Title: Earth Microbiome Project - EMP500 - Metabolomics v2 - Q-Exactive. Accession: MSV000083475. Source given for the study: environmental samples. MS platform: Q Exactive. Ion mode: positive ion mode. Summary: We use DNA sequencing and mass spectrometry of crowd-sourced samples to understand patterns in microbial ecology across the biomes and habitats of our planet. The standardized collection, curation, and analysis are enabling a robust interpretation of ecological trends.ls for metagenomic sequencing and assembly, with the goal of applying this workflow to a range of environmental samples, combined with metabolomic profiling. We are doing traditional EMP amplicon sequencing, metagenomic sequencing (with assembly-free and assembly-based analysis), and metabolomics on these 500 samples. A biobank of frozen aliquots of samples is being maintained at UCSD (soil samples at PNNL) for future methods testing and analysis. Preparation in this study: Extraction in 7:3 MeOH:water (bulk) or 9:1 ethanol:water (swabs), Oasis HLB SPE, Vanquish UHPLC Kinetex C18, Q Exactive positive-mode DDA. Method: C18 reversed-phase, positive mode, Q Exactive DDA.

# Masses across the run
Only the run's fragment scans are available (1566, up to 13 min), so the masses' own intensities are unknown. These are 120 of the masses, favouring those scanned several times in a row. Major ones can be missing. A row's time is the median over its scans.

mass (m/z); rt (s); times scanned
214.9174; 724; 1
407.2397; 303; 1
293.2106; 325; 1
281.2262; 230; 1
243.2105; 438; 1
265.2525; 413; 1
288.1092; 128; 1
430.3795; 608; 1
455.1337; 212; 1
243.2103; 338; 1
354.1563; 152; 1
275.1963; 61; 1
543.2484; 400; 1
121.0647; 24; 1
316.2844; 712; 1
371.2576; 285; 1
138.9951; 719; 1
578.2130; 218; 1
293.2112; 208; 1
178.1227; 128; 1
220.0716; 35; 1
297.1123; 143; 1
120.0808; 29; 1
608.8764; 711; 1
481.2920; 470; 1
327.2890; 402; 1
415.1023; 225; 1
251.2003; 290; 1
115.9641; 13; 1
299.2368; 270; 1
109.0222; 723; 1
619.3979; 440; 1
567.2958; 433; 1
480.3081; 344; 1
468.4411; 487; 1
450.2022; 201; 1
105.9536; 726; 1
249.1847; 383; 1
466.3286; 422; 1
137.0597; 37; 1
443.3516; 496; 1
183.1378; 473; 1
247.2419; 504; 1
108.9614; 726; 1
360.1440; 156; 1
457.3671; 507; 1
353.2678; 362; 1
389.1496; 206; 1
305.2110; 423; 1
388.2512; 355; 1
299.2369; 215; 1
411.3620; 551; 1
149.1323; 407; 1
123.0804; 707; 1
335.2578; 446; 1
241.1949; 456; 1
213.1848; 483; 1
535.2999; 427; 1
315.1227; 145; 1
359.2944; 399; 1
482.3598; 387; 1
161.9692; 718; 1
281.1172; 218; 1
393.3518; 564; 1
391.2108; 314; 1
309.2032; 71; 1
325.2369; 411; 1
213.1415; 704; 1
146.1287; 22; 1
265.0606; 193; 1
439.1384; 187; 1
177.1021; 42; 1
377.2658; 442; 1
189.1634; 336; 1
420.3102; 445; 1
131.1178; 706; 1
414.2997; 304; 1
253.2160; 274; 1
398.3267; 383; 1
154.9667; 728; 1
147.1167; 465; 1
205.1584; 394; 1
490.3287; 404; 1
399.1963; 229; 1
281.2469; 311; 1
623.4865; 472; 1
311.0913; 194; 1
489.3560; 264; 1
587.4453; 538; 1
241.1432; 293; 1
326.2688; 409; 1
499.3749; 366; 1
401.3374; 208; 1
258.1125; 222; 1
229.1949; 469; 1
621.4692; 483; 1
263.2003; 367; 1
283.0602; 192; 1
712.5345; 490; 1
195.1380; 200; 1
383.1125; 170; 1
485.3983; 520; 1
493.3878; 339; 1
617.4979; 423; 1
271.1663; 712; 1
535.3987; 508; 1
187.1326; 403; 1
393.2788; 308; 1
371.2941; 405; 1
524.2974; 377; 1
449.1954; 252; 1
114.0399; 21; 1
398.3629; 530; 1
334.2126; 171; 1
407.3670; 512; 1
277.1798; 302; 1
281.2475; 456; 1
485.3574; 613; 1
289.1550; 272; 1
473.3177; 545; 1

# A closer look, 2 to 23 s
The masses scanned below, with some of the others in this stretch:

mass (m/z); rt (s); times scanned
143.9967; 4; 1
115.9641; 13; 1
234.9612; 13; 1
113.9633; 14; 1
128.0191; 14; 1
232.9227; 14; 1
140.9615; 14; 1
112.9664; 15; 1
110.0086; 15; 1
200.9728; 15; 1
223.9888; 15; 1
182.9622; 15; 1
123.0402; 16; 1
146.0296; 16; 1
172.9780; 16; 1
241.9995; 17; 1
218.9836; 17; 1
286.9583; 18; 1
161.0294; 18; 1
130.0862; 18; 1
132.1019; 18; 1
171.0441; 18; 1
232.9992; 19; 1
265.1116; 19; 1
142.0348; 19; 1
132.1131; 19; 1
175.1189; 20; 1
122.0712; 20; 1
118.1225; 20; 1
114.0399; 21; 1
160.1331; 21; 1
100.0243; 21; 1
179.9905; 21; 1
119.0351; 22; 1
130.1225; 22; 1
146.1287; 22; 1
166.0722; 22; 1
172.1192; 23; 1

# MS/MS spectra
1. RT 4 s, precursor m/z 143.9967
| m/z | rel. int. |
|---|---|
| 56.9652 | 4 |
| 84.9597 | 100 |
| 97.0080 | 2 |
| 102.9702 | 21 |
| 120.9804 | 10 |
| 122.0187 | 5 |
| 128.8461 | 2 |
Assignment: Reads as inorganic or metal-containing ion. Estimated probability 0.80.

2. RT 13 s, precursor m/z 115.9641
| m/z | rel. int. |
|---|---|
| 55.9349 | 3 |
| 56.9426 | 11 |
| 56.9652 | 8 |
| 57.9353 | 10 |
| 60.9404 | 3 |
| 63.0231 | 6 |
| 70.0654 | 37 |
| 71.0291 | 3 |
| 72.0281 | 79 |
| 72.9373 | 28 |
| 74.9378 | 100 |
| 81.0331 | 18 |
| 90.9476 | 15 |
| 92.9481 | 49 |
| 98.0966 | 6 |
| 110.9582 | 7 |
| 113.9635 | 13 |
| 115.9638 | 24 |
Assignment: Probably not a sample metabolite as such: nickel adduct ion, NiC2H4NO+. Estimated probability 0.77.

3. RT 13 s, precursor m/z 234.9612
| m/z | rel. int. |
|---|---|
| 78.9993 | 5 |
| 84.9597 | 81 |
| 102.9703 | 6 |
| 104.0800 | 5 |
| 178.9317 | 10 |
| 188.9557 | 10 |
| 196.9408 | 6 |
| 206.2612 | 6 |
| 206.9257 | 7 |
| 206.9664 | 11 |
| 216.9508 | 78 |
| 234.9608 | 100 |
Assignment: Reads as inorganic or metal-containing ion. Estimated probability 0.80.

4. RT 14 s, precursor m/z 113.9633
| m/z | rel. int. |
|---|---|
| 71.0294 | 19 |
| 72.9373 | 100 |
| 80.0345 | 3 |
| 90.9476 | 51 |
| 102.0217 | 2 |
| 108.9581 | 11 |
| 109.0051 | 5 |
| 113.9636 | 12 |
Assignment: Probably not a sample metabolite as such: iron adduct ion, FeC2H4NO+. Estimated probability 0.97.

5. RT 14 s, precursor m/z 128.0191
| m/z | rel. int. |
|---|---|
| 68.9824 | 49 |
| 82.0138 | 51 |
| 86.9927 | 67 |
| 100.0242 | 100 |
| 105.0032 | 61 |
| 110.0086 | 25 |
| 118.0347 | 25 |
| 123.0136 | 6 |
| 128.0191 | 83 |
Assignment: Probably not a sample metabolite as such: magnesium adduct ion, MgC3H6NO3+. Estimated probability 0.73.

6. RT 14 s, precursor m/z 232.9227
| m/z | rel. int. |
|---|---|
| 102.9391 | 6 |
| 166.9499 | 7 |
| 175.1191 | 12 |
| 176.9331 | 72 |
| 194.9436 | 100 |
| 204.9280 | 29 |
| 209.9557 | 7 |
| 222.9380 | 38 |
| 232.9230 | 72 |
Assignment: Reads as inorganic or metal-containing ion. Estimated probability 0.80.

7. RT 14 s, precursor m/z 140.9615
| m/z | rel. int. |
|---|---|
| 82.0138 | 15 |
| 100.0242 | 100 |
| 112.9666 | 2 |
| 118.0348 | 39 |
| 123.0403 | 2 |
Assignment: Reads as inorganic or metal-containing ion. A better scan would help confirm this. Estimated probability 0.78.

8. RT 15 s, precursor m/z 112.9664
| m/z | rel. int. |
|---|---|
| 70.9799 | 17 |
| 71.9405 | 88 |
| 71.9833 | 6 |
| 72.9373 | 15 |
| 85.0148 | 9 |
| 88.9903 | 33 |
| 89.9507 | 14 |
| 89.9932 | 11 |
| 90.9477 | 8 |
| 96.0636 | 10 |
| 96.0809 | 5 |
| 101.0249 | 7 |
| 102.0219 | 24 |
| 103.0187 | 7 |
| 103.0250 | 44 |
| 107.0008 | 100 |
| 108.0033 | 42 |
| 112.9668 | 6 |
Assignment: Reads as inorganic or metal-containing ion. A better scan would help confirm this. Estimated probability 0.78.

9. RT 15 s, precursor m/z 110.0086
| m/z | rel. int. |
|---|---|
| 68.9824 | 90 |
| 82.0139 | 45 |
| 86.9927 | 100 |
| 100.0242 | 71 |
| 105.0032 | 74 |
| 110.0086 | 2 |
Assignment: Probably not a sample metabolite as such: magnesium adduct ion, MgC3H4NO2+. Estimated probability 0.97.

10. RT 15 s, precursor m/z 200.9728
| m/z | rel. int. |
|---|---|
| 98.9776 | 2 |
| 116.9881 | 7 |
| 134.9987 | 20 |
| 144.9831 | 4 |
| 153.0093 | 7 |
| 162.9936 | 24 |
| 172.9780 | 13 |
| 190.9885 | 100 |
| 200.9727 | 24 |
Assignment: Probably not a sample metabolite as such: calcium adduct ion, CaC8H3NO3+. Estimated probability 0.93.

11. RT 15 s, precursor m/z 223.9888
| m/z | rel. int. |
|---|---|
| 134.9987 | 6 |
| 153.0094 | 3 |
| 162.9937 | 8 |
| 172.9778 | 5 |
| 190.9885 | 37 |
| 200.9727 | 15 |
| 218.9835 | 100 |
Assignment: Reads as metal adduct ion. Estimated probability 0.58.

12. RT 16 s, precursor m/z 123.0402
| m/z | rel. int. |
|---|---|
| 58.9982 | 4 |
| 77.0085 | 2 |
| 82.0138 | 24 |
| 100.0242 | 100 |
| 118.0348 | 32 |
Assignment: Probably not a sample metabolite as such: magnesium adduct ion, MgC4H7N2O+. Estimated probability 0.89.

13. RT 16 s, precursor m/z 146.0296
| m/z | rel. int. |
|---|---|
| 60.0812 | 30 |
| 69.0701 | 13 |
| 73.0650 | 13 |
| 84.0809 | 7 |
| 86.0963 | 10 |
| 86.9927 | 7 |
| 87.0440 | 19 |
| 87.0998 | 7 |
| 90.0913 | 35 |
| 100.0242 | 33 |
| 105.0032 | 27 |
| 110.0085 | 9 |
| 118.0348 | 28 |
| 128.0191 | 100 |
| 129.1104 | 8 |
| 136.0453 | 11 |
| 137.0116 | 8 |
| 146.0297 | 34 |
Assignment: Probably not a sample metabolite as such: magnesium adduct ion, MgC3H8NO4+. Estimated probability 0.51.

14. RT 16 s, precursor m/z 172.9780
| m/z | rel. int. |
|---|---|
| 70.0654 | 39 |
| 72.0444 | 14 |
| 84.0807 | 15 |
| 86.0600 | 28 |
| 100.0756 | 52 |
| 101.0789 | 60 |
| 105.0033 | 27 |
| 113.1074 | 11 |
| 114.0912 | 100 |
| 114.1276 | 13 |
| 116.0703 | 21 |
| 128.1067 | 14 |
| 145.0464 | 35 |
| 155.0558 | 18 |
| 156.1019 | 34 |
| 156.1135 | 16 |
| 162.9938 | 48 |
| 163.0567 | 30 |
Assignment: Not annotated.

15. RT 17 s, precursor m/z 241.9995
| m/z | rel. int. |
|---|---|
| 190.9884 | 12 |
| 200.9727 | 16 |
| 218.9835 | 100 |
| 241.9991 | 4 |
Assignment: Reads as inorganic or metal-containing ion. Estimated probability 0.80.

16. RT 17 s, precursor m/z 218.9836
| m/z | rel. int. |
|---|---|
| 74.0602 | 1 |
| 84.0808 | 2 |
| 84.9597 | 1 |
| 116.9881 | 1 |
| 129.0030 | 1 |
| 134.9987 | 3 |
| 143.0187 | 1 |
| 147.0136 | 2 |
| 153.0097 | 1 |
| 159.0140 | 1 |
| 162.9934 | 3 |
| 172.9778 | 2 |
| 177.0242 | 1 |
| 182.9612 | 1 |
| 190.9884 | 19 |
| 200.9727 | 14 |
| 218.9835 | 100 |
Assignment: Reads as inorganic or metal-containing ion. A better scan would help confirm this. Estimated probability 0.78.

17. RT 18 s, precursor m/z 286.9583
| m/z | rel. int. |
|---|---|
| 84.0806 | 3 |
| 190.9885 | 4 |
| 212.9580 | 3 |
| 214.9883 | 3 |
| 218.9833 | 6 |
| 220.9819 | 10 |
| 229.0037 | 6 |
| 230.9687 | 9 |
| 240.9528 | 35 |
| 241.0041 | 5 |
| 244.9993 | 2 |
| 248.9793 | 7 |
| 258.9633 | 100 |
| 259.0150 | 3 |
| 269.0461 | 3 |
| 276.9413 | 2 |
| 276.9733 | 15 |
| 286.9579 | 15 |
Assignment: Reads as inorganic or metal-containing ion. Estimated probability 0.80.

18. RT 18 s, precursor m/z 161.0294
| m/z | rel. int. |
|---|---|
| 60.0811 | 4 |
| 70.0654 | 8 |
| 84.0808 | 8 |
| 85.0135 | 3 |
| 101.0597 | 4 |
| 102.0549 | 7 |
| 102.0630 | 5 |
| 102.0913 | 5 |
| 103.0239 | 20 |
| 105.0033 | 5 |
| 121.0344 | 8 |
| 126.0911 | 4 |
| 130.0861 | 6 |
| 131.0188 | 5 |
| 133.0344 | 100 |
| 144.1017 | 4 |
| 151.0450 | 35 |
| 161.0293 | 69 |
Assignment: Probably not a sample metabolite as such: magnesium adduct ion, MgC4H9O5+. Estimated probability 0.94.

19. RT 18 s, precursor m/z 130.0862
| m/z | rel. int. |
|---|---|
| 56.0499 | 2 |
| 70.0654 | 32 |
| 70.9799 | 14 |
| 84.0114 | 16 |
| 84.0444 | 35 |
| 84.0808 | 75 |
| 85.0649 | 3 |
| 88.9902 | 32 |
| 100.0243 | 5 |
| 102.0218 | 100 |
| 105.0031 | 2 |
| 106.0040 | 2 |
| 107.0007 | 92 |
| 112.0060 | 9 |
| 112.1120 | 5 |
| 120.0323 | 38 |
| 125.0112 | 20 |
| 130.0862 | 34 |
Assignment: Ion C6H12NO2+, likely [M+H]+ of C6H11NO2; structure open.

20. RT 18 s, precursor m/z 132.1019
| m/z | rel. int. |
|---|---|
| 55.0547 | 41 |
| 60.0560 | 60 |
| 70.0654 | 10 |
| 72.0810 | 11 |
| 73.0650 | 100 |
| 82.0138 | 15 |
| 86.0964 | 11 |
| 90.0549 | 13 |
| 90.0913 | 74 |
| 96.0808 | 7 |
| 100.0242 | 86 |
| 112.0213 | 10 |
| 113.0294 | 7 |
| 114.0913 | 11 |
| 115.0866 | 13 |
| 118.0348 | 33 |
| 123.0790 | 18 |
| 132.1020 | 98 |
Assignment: Ion C6H14NO2+, likely [M+H]+ of C6H13NO2; structure open. Estimated probability 0.70.
Chance of each structure for C6H13NO2 [M+H]+: Leucine, CC(C)CC(N)C(=O)O (9%); (2-amino-2-methylpropyl) acetate, CC(=O)OCC(C)(C)N (3%); none of these (88%)
Peaks: 55.0547 = C4H7+ (C2H7NO2 lost); 70.0654 = C4H8N+ (C2H6O2 lost); 72.0810 = C4H10N+ (C2H4O2 lost); 73.0650 = C4H9O+ (C2H5NO lost); 86.0964 = C5H12N+ (CH2O2 lost); 90.0549 = C3H8NO2+ (C3H6 lost); 90.0913 = C4H12NO+ (C2H2O lost); 96.0808 = C6H10N+ (2 H2O lost); 114.0913 = C6H12NO+ (H2O lost); 132.1020 = precursor

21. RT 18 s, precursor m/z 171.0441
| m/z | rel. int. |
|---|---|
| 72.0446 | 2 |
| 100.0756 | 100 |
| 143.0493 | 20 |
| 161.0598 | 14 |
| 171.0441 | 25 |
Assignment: Precursor loses CO to 143.0493.

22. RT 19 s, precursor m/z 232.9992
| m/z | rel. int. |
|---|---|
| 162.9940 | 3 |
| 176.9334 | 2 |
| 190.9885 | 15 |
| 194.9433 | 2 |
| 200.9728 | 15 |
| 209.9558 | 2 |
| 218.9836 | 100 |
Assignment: Reads as inorganic or metal-containing ion. Estimated probability 0.80.

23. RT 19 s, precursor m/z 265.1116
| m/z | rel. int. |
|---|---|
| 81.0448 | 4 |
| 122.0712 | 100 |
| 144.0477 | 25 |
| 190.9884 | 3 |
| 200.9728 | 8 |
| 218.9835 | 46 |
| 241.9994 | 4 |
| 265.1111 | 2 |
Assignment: Ion formula C12H17N4OS+; adduct and structure open. Estimated probability 1.00. Class: Diazines.
Peaks: 122.0712 = C6H8N3+; 144.0477 = C6H10NOS+; 265.1111 = precursor

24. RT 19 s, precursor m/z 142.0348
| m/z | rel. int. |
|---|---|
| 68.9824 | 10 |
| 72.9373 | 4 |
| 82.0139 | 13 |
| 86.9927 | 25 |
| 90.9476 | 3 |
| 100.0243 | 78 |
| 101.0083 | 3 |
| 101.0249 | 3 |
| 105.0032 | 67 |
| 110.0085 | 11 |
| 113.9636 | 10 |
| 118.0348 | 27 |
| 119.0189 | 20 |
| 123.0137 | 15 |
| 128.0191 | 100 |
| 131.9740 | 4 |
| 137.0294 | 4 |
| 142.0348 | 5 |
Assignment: Precursor loses CH4O to 110.0085, C2H2O to 100.0243, C2H4O2 to 82.0139.

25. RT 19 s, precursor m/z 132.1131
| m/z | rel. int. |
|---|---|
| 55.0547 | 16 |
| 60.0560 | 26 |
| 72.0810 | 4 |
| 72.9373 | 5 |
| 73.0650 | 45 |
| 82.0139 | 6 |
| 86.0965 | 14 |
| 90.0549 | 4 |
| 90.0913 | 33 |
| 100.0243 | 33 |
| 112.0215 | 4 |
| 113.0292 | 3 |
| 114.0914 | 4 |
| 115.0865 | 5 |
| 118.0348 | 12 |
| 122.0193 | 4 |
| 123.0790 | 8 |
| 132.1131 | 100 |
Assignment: Ion C5H14N3O+, likely [M+H]+ of C5H13N3O; structure open. Estimated probability 0.94. Class: Organonitrogen compounds.
Chance of each structure for C5H13N3O [M+H]+: 4-Guanidino-1-butanol, N=C(N)NCCCCO (44%); none of these (56%)
Peaks: 55.0547 = C4H7+ (CH7N3O lost); 72.0810 = C4H10N+ (CH4N2O lost); 73.0650 = C4H9O+ (CH5N3 lost); 90.0913 = C4H12NO+ (CH2N2 lost); 115.0865 = C5H11N2O+ (NH3 lost); 132.1131 = precursor

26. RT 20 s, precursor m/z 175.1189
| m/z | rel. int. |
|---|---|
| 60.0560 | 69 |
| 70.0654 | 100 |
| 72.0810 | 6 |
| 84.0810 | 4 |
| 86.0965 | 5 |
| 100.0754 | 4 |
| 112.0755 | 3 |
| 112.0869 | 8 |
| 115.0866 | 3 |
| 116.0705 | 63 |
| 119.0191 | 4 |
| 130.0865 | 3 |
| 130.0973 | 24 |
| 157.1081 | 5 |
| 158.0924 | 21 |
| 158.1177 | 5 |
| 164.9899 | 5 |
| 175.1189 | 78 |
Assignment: C6H14N4O2, seen as [M+H]+. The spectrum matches Arginine, NC(=N)NCCCC(N)C(=O)O (MSI level 2). No standard was run, so an isomer is possible. Class: Carboxylic acids and derivatives.
Peaks: 70.0654 = C4H8N+; 72.0810 = C4H10N+; 112.0869 = C5H10N3+ (CH5NO2 lost); 115.0866 = C5H11N2O+ (CH4N2O lost); 116.0705 = C5H10NO2+ from *CCCC(N)C(=O)O; 130.0973 = C5H12N3O+ (CH3NO lost); 157.1081 = C6H13N4O+ (H2O lost); 158.0924 = C6H12N3O2+ (NH3 lost); 175.1189 = precursor

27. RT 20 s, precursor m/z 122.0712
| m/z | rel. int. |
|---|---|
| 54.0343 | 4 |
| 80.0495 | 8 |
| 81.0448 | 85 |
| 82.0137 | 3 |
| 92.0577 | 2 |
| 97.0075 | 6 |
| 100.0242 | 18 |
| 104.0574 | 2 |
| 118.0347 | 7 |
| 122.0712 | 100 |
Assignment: Ion formula C6H8N3+; adduct and structure open. May be an in-source fragment. Estimated probability 1.00.
Peaks: 54.0343 = C3H4N+ (C3H4N2 lost); 80.0495 = C5H6N+ (CH2N2 lost); 81.0448 = C4H5N2+ (C2H3N lost); 122.0712 = precursor

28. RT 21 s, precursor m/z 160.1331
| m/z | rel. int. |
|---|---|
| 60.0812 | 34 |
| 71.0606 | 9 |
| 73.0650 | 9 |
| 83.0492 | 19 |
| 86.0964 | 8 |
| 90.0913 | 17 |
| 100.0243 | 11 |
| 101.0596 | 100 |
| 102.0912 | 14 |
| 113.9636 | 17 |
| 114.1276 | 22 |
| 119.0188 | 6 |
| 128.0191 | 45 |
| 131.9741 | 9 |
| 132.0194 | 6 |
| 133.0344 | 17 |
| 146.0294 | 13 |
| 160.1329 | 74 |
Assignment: Ion formula C8H18NO2+; adduct and structure open. Estimated probability 0.99.
Peaks: 60.0812 = C3H10N+; 73.0650 = C4H9O+ (C4H9NO lost); 83.0492 = C5H7O+; 86.0964 = C5H12N+ (C3H6O2 lost); 90.0913 = C4H12NO+ (C4H6O lost); 101.0596 = C5H9O2+ (C3H9N lost); 102.0912 = C5H12NO+ (C3H6O lost); 114.1276 = C7H16N+ (CH2O2 lost); 160.1329 = precursor

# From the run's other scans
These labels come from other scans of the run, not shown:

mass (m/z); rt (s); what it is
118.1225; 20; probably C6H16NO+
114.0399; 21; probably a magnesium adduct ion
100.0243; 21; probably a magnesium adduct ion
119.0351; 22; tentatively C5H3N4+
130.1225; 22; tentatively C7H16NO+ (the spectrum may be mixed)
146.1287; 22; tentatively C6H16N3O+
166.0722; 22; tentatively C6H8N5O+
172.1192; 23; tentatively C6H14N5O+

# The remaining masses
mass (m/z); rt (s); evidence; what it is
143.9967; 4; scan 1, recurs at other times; probably an inorganic or metal-containing ion (perhaps background, or a peak's tail)
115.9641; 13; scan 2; probably a nickel adduct ion
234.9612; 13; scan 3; probably an inorganic or metal-containing ion
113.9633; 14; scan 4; probably an iron adduct ion
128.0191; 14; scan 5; probably a magnesium adduct ion
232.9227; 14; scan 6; probably an inorganic or metal-containing ion
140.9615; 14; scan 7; probably an inorganic or metal-containing ion
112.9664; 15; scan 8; probably an inorganic or metal-containing ion
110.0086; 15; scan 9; probably a magnesium adduct ion
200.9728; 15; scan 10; probably a calcium adduct ion
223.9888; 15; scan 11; probably a metal adduct ion
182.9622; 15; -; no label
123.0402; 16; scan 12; probably a magnesium adduct ion
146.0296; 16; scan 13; probably a magnesium adduct ion
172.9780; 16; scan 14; no label
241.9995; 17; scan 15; probably an inorganic or metal-containing ion
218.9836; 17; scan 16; probably an inorganic or metal-containing ion
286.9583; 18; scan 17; probably an inorganic or metal-containing ion
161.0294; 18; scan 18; probably a magnesium adduct ion
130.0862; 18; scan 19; probably C6H11NO2 [M+H]+
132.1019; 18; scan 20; probably C6H13NO2 [M+H]+
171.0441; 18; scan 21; no label
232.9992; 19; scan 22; probably an inorganic or metal-containing ion
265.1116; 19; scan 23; C12H17N4OS+
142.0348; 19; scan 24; no label
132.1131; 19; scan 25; probably C5H13N3O [M+H]+
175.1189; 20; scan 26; putatively Arginine, C6H14N4O2 [M+H]+
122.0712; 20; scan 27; C6H8N3+
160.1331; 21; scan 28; C8H18NO2+
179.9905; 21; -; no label